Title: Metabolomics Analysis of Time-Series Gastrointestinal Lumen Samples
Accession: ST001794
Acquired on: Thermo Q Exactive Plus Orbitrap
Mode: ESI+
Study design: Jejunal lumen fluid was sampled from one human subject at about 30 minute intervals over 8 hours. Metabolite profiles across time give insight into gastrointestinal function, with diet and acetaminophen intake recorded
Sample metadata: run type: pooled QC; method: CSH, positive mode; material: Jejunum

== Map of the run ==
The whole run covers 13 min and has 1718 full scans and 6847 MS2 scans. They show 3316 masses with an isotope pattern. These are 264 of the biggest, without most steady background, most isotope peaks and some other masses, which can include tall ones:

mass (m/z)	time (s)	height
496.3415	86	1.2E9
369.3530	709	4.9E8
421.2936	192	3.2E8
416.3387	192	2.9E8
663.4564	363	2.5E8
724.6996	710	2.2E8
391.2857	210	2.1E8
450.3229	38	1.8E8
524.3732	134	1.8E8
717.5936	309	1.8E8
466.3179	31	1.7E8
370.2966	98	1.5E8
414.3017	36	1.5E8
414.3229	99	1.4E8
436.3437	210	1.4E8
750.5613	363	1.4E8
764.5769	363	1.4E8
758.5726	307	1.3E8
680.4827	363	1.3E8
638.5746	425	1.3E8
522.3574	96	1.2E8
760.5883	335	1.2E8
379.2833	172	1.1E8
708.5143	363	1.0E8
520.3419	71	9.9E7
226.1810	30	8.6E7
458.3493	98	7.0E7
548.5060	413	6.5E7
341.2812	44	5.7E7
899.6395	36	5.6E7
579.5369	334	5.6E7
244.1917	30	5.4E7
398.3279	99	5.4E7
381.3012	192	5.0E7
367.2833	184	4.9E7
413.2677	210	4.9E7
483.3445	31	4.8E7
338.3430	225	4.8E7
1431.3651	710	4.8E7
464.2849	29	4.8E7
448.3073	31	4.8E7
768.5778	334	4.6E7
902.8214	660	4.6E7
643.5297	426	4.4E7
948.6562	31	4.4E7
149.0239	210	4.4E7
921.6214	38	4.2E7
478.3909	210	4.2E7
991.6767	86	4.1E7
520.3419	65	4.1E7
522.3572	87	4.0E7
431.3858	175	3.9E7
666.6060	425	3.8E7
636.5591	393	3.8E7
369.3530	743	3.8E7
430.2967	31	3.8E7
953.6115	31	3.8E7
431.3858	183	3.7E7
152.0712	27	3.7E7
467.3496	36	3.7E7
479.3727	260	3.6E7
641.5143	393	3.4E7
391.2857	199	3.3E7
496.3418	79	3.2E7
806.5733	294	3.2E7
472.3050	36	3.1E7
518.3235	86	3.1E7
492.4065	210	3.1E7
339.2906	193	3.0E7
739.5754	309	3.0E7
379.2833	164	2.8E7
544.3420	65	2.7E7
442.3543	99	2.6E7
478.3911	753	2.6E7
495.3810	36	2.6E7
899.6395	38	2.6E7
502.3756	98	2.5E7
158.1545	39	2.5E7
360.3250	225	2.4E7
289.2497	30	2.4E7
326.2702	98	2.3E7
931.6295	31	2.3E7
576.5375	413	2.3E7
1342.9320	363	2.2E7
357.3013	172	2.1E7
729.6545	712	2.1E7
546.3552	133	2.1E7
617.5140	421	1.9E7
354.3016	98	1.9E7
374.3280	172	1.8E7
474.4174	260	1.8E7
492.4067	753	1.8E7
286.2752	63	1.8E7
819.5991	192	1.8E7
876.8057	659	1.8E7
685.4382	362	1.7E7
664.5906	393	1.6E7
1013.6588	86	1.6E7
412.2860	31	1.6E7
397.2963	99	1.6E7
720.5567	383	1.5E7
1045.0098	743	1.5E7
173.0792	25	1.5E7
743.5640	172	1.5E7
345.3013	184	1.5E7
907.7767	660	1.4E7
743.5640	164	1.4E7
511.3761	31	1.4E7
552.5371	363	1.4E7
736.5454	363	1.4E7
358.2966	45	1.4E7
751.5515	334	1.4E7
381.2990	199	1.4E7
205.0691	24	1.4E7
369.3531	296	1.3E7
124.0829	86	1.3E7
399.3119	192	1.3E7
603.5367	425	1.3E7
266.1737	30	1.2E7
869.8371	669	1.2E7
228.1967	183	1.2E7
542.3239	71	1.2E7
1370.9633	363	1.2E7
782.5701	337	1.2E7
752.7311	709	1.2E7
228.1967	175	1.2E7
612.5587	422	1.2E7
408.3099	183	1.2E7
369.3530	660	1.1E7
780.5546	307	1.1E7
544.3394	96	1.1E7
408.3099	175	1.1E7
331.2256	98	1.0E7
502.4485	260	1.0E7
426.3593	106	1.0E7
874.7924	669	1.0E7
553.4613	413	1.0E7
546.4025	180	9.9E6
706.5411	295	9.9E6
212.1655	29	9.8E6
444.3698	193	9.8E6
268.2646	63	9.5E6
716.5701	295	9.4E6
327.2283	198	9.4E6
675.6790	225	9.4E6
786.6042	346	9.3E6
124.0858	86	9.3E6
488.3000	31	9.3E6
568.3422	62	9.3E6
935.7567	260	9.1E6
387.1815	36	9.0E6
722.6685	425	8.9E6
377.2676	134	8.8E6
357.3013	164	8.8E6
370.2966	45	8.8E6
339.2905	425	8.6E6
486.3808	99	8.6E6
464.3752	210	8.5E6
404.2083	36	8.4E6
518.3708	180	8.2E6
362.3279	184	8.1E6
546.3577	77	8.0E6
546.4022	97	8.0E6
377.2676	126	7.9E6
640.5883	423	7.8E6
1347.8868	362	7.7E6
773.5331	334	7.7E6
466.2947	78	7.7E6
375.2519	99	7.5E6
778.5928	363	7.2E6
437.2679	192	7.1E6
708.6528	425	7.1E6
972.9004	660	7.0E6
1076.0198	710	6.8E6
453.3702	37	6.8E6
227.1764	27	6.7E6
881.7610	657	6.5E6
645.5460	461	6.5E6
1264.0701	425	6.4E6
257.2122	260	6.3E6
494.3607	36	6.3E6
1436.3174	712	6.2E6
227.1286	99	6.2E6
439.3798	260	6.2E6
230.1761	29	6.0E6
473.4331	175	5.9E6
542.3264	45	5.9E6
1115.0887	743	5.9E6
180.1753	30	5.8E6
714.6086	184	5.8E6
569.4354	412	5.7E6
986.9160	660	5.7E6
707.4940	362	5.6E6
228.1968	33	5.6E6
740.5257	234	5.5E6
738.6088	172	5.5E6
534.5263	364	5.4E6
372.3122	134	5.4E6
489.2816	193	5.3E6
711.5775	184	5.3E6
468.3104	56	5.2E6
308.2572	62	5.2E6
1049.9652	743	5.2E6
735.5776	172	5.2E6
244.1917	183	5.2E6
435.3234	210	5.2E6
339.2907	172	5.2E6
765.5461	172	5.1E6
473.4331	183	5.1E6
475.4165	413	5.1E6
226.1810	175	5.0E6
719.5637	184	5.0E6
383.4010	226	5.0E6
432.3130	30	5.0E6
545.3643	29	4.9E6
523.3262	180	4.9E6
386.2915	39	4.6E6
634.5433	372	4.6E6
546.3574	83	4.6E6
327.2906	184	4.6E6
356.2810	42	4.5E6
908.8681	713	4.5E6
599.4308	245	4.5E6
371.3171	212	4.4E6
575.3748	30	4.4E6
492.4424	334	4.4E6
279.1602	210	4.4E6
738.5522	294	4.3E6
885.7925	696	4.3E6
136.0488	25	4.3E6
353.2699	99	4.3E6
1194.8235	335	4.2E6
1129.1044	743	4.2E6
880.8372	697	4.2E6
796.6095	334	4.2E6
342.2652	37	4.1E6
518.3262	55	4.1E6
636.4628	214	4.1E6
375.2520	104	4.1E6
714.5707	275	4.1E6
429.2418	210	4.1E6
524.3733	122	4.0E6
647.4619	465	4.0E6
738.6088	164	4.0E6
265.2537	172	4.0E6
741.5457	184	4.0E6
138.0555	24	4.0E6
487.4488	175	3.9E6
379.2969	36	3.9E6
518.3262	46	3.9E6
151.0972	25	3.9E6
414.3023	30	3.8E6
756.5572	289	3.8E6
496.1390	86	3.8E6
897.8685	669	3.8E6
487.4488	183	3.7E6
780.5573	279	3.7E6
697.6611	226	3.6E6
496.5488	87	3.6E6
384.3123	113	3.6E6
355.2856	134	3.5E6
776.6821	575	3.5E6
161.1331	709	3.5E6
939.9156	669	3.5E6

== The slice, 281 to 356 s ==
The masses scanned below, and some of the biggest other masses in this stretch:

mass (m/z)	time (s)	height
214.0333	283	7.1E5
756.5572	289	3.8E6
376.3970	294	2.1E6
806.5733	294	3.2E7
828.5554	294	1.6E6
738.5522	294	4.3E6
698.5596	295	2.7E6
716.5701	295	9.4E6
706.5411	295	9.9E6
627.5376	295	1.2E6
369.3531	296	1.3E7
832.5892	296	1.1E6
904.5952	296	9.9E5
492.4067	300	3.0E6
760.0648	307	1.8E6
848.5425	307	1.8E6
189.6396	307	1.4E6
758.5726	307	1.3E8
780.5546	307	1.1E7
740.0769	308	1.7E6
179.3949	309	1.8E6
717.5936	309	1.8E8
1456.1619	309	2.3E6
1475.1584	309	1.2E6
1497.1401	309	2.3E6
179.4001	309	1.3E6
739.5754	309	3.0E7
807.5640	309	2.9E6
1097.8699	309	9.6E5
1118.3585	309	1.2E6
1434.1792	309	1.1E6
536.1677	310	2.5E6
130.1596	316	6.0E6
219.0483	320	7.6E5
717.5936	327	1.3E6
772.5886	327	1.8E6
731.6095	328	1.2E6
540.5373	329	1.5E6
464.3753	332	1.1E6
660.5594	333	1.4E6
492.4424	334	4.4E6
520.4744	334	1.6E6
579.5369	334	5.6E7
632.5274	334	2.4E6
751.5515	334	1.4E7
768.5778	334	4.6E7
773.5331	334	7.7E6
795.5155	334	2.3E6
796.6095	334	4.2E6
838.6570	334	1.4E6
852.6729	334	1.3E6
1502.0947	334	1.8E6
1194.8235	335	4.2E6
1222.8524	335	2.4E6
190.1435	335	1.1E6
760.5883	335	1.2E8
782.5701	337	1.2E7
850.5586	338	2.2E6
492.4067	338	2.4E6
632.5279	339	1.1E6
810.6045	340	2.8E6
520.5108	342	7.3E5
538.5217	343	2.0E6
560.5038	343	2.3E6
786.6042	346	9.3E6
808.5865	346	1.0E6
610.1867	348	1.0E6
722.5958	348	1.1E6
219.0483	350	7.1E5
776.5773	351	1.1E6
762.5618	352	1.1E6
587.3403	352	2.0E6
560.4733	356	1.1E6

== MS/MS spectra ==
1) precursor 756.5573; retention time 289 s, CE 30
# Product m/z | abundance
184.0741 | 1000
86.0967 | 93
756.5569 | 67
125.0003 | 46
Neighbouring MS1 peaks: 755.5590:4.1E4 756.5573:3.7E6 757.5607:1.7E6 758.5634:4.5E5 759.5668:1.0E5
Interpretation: Assigned product ions: 184.0741 C5H15NO4P+, 125.0003 C2H6O4P+, 86.0967 C5H12N+. C42H79NO8P+; most likely C42H78NO8P as [M+H]+. No structure assigned. Estimated probability 0.93.

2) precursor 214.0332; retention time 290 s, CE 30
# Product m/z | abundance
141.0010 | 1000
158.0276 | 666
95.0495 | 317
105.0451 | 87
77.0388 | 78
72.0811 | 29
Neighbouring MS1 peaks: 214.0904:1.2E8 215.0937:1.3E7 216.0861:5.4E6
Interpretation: Unknown. The spectrum may be mixed.

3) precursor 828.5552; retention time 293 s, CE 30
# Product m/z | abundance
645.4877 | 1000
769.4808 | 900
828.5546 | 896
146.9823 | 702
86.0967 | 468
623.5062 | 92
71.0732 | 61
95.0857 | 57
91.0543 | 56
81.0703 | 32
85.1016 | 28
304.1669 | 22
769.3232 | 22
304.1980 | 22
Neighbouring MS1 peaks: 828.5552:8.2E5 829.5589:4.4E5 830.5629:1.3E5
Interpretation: Peaks explained: 769.4808 C43H71NaO8P+, 623.5062 C41H67O4+, 146.9823 C2H5NaO4P+, 95.0857 C7H11+, 91.0543 C7H7+, 86.0967 C5H12N+. C46H80NNaO8P+; most likely C46H80NO8P as [M+Na]+. No structure assigned. Estimated probability 0.79.

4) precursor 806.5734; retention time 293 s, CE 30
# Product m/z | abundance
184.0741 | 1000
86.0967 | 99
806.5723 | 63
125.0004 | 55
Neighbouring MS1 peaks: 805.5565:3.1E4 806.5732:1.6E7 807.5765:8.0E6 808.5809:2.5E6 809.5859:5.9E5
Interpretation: Elutes with scan 3, and together they fit one molecule, C46H80NO8P, as [M+Na]+ there and [M+H]+ here. Assigned ions: 184.0741 C5H15NO4P+, 86.0967 C5H12N+. [M+H]+ of PC 38:6, C46H80NO8P. Estimated probability 0.98.

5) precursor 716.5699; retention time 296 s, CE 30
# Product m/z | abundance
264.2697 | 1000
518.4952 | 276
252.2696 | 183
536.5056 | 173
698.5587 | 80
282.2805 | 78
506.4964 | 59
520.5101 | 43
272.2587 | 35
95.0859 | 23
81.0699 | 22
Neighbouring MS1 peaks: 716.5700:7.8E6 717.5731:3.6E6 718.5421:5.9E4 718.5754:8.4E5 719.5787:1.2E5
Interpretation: Fragment formulas: 698.5587 C40H76NO8+, 536.5056 C34H66NO3+, 264.2697 C18H34N+, 252.2696 C17H34N+. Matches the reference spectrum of HexCer 34:1;O3: C40H77NO9, ion [M+H]+. Only the total of carbons and double bonds is known.

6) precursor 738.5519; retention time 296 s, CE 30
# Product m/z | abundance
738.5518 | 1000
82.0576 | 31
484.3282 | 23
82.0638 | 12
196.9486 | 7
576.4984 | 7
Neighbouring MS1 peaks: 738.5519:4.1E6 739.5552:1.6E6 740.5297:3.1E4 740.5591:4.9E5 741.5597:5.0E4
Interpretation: Elutes with scan 5, and the two masses fit one molecule, C40H77NO9, as [M+H]+ there and [M+Na]+ here. So this ion is probably C40H77NNaO9+.

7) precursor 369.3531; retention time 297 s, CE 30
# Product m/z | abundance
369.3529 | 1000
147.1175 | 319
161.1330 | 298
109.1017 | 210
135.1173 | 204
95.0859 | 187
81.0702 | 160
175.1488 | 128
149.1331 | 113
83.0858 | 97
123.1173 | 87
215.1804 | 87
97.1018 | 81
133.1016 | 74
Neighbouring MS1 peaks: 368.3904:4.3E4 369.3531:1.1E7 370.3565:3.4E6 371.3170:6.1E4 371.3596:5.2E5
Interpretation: Fragments: 161.1330 C12H17+, 147.1175 C11H15+, 135.1173 C10H15+, 109.1017 C8H13+. Composition C27H45+; not identified further. Estimated probability 1.00.

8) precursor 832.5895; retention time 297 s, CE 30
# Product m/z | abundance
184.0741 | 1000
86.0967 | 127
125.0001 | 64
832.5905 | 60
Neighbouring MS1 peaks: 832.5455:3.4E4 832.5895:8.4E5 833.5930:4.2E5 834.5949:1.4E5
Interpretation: C48H83NO8P+; most likely C48H82NO8P as [M+H]+. No structure assigned. Estimated probability 1.00.

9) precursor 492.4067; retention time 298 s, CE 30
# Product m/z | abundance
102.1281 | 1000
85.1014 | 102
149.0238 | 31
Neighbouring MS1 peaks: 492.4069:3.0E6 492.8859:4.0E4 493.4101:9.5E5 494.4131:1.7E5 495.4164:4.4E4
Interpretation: Ion formula probably C30H54NO4+. Estimated probability 0.81.

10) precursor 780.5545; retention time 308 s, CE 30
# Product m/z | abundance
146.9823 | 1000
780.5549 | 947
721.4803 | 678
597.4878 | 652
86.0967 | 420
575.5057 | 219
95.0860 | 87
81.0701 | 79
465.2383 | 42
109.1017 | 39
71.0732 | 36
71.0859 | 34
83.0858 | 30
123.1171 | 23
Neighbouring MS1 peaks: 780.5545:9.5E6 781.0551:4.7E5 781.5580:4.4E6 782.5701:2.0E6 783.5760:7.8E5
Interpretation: Fragments: 721.4803 C39H71NaO8P+, 146.9823 C2H5NaO4P+, 86.0967 C5H12N+. Composition C42H80NNaO8P+; not identified further. Estimated probability 0.99.

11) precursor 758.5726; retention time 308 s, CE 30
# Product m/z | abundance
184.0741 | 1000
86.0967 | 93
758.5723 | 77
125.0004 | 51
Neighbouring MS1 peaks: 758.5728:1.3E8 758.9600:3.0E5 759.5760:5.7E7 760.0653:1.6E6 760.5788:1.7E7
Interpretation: Assigned ions: 184.0741 C5H15NO4P+, 125.0004 C2H6O4P+, 86.0967 C5H12N+. Probably PC 34:2, C42H80NO8P, as [M+H]+. Estimated probability 0.89.

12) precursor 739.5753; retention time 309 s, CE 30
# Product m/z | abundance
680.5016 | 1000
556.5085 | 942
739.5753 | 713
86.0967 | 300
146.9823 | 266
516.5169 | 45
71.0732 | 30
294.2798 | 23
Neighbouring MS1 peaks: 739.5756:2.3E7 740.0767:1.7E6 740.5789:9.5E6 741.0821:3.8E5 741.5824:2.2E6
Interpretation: Assigned product ions: 680.5016 C37H72NNaO6P+, 556.5085 C35H67NNaO2+, 86.0967 C5H12N+. C40H81N2NaO6P+; most likely C40H81N2O6P as [M+Na]+. No structure assigned. Estimated probability 0.98.

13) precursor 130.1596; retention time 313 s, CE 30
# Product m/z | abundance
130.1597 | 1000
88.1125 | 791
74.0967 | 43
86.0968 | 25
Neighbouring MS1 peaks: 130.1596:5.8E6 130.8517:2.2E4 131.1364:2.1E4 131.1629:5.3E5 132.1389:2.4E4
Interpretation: Fragment formulas: 88.1125 C5H14N+, 74.0967 C4H12N+. Composition C8H20N+; not identified further. Estimated probability 1.00.

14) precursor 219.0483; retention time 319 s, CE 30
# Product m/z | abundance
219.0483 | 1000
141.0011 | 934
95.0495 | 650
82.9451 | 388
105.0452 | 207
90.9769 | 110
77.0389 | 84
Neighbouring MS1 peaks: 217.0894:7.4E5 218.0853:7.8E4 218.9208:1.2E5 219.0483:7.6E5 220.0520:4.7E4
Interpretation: Assigned ions: 141.0011 C6H5O2S+, 95.0495 C6H7O+, 77.0389 C6H5+. [M+H]+ of C12H10O2S, probably Diphenylsulfone, O=S(=O)(c1ccccc1)c1ccccc1. Estimated probability 0.87.
Chance of each structure for C12H10O2S [M+H]+: Diphenylsulfone, O=S(=O)(c1ccccc1)c1ccccc1 0.87; none of these 0.13

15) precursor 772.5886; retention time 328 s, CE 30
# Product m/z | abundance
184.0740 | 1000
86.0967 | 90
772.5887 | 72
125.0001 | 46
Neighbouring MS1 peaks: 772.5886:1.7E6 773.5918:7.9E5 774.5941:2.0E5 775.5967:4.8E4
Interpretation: Assigned product ions: 184.0740 C5H15NO4P+, 125.0001 C2H6O4P+, 86.0967 C5H12N+. C43H83NO8P+; most likely C43H82NO8P as [M+H]+. No structure assigned. Estimated probability 0.99.

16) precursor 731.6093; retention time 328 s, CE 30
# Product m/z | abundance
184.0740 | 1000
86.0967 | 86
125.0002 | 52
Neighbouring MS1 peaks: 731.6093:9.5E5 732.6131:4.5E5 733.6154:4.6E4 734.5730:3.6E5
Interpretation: Assigned ions: 184.0740 C5H15NO4P+, 125.0002 C2H6O4P+, 86.0967 C5H12N+. Composition C41H84N2O6P+; not identified further. Estimated probability 1.00.

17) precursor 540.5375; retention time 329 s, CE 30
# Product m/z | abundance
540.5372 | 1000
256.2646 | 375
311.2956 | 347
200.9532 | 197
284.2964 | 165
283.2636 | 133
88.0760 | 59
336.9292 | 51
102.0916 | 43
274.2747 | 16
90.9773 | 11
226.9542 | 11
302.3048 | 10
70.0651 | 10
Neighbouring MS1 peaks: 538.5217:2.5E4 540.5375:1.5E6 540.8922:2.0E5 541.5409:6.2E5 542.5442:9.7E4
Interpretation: Peaks explained: 311.2956 C20H39O2+, 256.2646 C16H34NO+. Composition C34H70NO3+; not identified further. Estimated probability 0.99.

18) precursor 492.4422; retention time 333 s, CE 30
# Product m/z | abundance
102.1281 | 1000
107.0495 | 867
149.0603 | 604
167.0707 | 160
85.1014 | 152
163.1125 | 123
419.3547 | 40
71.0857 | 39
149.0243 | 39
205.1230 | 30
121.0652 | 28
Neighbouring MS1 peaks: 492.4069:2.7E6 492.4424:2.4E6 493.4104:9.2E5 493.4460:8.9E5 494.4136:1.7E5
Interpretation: Composition C31H58NO3+; not identified further. Estimated probability 0.94.

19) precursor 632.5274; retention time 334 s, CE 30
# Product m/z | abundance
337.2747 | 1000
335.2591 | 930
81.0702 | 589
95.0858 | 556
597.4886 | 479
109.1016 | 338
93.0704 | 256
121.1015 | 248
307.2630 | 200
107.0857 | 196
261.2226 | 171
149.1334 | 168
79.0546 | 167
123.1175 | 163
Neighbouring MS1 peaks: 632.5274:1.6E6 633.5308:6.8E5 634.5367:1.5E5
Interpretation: Fragment formulas: 337.2747 C21H37O3+, 335.2591 C21H35O3+. DG 18:2_18:3, C39H66O5, [M+NH4]+; diacylglycerol by its class-specific fragments. Chain lengths come from the fragments; sn-positions and double-bond positions are open.

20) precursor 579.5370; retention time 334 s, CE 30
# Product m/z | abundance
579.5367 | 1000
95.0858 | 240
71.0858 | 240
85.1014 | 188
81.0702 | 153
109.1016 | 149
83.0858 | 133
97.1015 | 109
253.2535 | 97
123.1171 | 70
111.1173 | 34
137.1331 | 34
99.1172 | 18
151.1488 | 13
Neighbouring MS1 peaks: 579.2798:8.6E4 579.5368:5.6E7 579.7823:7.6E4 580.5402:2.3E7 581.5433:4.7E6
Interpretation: Fragment formulas: 95.0858 C7H11+, 85.1014 C6H13+, 81.0702 C6H9+, 71.0858 C5H11+. Composition C37H71O4+; not identified further. Estimated probability 0.99. Likely class: Glycerolipids.

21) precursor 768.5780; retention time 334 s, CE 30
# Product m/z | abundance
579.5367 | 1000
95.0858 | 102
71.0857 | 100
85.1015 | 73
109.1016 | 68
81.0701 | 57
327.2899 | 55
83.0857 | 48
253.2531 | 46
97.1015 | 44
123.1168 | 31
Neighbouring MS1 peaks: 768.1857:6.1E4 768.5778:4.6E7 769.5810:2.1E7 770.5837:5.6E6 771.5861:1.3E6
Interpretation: Peaks explained: 579.5367 C37H71O4+, 109.1016 C8H13+, 95.0858 C7H11+, 85.1015 C6H13+, 81.0701 C6H9+, 71.0857 C5H11+. Lipid: PG 34:0 (C40H79O10P, [M+NH4]+). Only the total of carbons and double bonds is known.

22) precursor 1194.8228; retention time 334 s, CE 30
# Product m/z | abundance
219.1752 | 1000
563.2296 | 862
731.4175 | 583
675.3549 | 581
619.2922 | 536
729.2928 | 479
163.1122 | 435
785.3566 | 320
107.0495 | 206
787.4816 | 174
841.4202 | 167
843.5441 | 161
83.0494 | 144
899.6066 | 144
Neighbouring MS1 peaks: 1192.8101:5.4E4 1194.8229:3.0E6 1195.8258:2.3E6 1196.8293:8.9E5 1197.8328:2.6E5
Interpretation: Assigned ions: 731.4175 C44H59O9+, 219.1752 C15H23O+. [M+NH4]+ of C73H108O12, probably Antioxidant 1010, CC(C)(C)c1cc(CCC(=O)OCC(COC(=O)CCc2cc(C(C)(C)C)c(O)c(C(C)(C)C)c2)(COC(=O)CCc2cc(C(C)(C)C)c(O)c(C(C)(C)C)c2)COC(=O)CCc2cc(C(C)(C)C)c(O)c(C(C)(C)C)c2)cc(C(C)(C)C)c1O. Estimated probability 0.85.
Chance of each structure for C73H108O12 [M+NH4]+: Antioxidant 1010, CC(C)(C)c1cc(CCC(=O)OCC(COC(=O)CCc2cc(C(C)(C)C)c(O)c(C(C)(C)C)c2)(COC(=O)CCc2cc(C(C)(C)C)c(O)c(C(C)(C)C)c2)COC(=O)CCc2cc(C(C)(C)C)c(O)c(C(C)(C)C)c2)cc(C(C)(C)C)c1O 0.85; none of these 0.15

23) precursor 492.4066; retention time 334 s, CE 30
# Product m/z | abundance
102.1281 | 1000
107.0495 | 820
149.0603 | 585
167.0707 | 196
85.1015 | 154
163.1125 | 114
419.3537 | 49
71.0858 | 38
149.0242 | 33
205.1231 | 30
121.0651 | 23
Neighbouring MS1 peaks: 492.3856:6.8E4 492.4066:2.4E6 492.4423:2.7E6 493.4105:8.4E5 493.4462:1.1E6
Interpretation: Peaks explained: 167.0707 C9H11O3+, 149.0603 C9H9O2+, 107.0495 C7H7O+. Composition C30H54NO4+; not identified further. Estimated probability 0.92.

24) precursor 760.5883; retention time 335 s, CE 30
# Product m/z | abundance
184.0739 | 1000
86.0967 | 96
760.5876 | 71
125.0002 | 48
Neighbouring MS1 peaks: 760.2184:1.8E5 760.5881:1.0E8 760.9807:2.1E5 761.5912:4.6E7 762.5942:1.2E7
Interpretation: Fragments: 184.0739 C5H15NO4P+, 125.0002 C2H6O4P+, 86.0967 C5H12N+. C42H83NO8P+; most likely C42H82NO8P as [M+H]+. No structure assigned. Estimated probability 0.94.

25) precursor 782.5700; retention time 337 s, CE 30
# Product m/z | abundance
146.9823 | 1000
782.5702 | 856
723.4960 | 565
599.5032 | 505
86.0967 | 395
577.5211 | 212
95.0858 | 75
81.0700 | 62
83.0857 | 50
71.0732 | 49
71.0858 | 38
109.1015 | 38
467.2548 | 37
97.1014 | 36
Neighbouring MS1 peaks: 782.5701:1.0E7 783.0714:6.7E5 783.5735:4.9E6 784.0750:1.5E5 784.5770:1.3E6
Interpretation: Appears at about the same time as scan 24, and the two masses fit one molecule, C42H82NO8P, as [M+H]+ there and [M+Na]+ here. The ion is then C42H82NNaO8P+.

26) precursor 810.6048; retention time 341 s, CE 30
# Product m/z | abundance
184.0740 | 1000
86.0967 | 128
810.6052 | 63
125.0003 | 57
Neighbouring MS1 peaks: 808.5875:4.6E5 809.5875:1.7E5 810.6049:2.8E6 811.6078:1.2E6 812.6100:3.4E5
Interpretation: Peaks explained: 184.0740 C5H15NO4P+, 125.0003 C2H6O4P+, 86.0967 C5H12N+. C46H85NO8P+; most likely C46H84NO8P as [M+H]+. No structure assigned. Estimated probability 0.93. Likely class: Glycerophospholipids.

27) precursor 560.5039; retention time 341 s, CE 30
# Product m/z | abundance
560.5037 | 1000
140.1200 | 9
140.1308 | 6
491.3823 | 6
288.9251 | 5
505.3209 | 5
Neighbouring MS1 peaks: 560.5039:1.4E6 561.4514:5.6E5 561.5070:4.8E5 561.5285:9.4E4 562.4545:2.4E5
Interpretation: Composition C34H67NNaO3+; not identified further. This ion alone may not settle the call.

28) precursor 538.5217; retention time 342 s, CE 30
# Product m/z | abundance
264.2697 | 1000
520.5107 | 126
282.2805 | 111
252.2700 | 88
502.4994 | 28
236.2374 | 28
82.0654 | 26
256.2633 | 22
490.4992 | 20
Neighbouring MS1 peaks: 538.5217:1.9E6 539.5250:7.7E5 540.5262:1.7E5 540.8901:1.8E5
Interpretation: Assigned ions: 520.5107 C34H66NO2+, 282.2805 C18H36NO+, 264.2697 C18H34N+, 252.2700 C17H34N+. Level 3: Cer 18:1;O2/16:0 | C34H67NO3 | [M+H]+. Double-bond positions are not determined.

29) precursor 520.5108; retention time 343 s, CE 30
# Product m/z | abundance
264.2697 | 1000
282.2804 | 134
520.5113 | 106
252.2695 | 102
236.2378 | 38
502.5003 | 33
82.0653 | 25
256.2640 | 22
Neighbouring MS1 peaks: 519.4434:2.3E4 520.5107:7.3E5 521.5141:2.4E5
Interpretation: Appears at about the same time as scan 28, and together they fit one molecule, C34H67NO3, as [M+H]+ there and [M+H-H2O]+ here. Fragments: 282.2804 C18H36NO+, 264.2697 C18H34N+, 252.2695 C17H34N+. Lipid: Cer 18:1;O2/16:0 (C34H67NO3, [M+H-H2O]+).

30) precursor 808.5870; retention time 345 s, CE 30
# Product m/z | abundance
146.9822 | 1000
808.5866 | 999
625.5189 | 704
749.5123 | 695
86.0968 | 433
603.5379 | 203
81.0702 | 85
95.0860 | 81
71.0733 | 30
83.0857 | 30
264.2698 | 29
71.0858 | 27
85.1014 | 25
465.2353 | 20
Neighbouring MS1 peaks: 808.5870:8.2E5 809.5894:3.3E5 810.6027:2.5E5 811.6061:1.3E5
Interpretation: Assigned product ions: 749.5123 C41H75NaO8P+, 146.9822 C2H5NaO4P+, 86.0968 C5H12N+. C44H84NNaO8P+; most likely C44H84NO8P as [M+Na]+. No structure assigned. Estimated probability 0.72. Likely class: Glycerophospholipids.

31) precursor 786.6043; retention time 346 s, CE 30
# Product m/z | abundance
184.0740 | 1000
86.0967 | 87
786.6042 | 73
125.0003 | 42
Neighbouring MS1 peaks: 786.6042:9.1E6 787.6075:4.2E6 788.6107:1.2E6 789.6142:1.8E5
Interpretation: Comes out with scan 30, and together they fit one molecule, C44H84NO8P, as [M+Na]+ there and [M+H]+ here. So this ion is probably C44H85NO8P+.

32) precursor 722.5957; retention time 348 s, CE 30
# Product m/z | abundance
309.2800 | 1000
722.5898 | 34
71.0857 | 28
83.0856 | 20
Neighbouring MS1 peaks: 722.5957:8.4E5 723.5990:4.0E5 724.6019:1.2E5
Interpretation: Ion C43H80NO7+; neutral C43H79NO7, RDBE 5; structure open.

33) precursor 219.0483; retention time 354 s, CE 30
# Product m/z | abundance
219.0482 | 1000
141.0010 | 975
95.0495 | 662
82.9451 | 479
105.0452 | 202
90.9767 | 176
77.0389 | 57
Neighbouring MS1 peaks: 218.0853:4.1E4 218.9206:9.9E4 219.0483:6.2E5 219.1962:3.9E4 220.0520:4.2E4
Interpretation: Assigned product ions: 141.0010 C6H5O2S+, 95.0495 C6H7O+. Best structure, with high confidence: Diphenylsulfone, O=S(=O)(c1ccccc1)c1ccccc1 (C12H10O2S, [M+H]+). Estimated probability 0.91.
Chance of each structure for C12H10O2S [M+H]+: Diphenylsulfone, O=S(=O)(c1ccccc1)c1ccccc1 0.91; none of these 0.09

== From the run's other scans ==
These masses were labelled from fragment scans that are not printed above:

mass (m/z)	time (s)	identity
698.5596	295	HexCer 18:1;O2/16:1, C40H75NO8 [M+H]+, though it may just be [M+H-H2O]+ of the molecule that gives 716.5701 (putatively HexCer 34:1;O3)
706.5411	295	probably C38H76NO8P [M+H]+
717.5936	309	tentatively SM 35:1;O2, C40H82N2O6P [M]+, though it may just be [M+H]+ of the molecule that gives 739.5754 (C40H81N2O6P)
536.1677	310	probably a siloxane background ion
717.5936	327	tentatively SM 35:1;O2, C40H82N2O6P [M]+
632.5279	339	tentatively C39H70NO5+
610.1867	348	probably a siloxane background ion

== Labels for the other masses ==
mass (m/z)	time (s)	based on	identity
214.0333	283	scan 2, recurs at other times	not assigned (perhaps background, or a peak's tail)
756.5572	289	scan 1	probably C42H78NO8P [M+H]+
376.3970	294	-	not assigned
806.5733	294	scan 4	PC 38:6, C46H80NO8P [M+H]+
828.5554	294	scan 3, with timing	probably [M+Na]+ of the molecule that gives 806.5733 (PC 38:6)
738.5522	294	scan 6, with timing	probably [M+Na]+ of the molecule that gives 716.5701 (putatively HexCer 34:1;O3)
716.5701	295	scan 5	putatively HexCer 34:1;O3, C40H77NO9 [M+H]+
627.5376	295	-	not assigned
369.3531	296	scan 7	C27H45+
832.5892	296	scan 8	probably C48H82NO8P [M+H]+
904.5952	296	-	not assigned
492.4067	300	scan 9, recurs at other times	tentatively C30H54NO4+ (perhaps background, or a peak's tail)
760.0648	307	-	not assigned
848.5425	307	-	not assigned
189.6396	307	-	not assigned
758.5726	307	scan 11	likely PC 34:2, C42H80NO8P [M+H]+
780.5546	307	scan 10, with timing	probably [M+Na]+ of the molecule that gives 758.5726 (likely PC 34:2)
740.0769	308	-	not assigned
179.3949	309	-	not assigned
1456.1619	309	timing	probably [2M+Na]+ of the molecule that gives 739.5754 (C40H81N2O6P)
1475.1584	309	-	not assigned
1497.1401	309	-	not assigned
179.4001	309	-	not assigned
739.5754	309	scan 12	probably C40H81N2O6P [M+Na]+
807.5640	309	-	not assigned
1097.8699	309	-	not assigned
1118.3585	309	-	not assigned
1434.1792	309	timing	probably [2M+H]+ of the molecule that gives 739.5754 (C40H81N2O6P)
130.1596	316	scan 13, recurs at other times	C8H20N+ (perhaps background, or a peak's tail)
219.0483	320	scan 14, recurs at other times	likely Diphenylsulfone, C12H10O2S [M+H]+, usually a lab contaminant (perhaps background, or a peak's tail)
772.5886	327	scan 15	probably C43H82NO8P [M+H]+
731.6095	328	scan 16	C41H84N2O6P+
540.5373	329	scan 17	C34H70NO3+
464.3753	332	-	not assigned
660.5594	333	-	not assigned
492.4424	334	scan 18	C31H58NO3+
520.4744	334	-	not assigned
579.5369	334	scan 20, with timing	C37H71O4+, probably an in-source fragment of the molecule that gives 768.5778 (PG 34:0 or its isomer BMP)
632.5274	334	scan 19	DG 18:2_18:3, C39H66O5 [M+NH4]+
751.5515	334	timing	probably [M+H]+ of the molecule that gives 768.5778 (PG 34:0 or its isomer BMP)
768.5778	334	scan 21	PG 34:0 or its isomer BMP, C40H79O10P [M+NH4]+
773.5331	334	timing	probably [M+Na]+ of the molecule that gives 768.5778 (PG 34:0 or its isomer BMP)
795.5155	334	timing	probably [M+2Na-H]+ of the molecule that gives 768.5778 (PG 34:0 or its isomer BMP)
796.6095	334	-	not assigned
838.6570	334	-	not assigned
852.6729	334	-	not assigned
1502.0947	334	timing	probably [2M+H]+ of the molecule that gives 768.5778 (PG 34:0 or its isomer BMP)
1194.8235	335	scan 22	likely Antioxidant 1010, C73H108O12 [M+NH4]+, usually a lab contaminant
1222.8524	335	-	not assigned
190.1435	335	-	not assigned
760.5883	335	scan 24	probably C42H82NO8P [M+H]+
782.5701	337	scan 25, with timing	probably [M+Na]+ of the molecule that gives 760.5883 (C42H82NO8P)
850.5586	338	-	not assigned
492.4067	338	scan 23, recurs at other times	C30H54NO4+ (perhaps background, or a peak's tail)
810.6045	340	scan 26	probably C46H84NO8P [M+H]+
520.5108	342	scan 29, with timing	probably [M+H-H2O]+ of the molecule that gives 538.5217 (Cer 18:1;O2/16:0)
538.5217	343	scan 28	Cer 18:1;O2/16:0, C34H67NO3 [M+H]+
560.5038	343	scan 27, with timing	probably [M+Na]+ of the molecule that gives 538.5217 (Cer 18:1;O2/16:0)
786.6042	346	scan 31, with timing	probably [M+H]+ of the molecule that gives 808.5865 (C44H84NO8P)
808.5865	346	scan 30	probably C44H84NO8P [M+Na]+
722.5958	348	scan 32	C43H80NO7+
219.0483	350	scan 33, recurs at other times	Diphenylsulfone, C12H10O2S [M+H]+, usually a lab contaminant (perhaps background, or a peak's tail)
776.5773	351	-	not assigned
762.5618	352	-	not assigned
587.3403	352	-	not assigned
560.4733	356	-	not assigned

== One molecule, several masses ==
- At 294 s, 2 masses probably come from one molecule, PC 38:6 (C46H80NO8P): 806.5733 [M+H]+ and 828.5554 [M+Na]+.
- At 295 s, 2 masses probably come from one molecule, putatively HexCer 34:1;O3 (C40H77NO9): 716.5701 [M+H]+ and 738.5522 [M+Na]+.
- At 307 s, 2 masses probably come from one molecule, likely PC 34:2 (C42H80NO8P): 758.5726 [M+H]+ and 780.5546 [M+Na]+.
- At 309 s, 3 masses probably come from one molecule, C40H81N2O6P: 739.5754 [M+Na]+, 1434.1792 [2M+H]+ and 1456.1619 [2M+Na]+.
- At 334 s, 6 masses probably come from one molecule, PG 34:0 or its isomer BMP (C40H79O10P): 768.5778 [M+NH4]+, 751.5515 [M+H]+, 773.5331 [M+Na]+, 795.5155 [M+2Na-H]+, 1502.0947 [2M+H]+ and 579.5369 fragment.
- At 335 s, 2 masses probably come from one molecule, C42H82NO8P: 760.5883 [M+H]+ and 782.5701 [M+Na]+.
- At 343 s, 3 masses probably come from one molecule, Cer 18:1;O2/16:0 (C34H67NO3): 538.5217 [M+H]+, 560.5038 [M+Na]+ and 520.5108 [M+H-H2O]+.
- At 346 s, 2 masses probably come from one molecule, C44H84NO8P: 808.5865 [M+Na]+ and 786.6042 [M+H]+.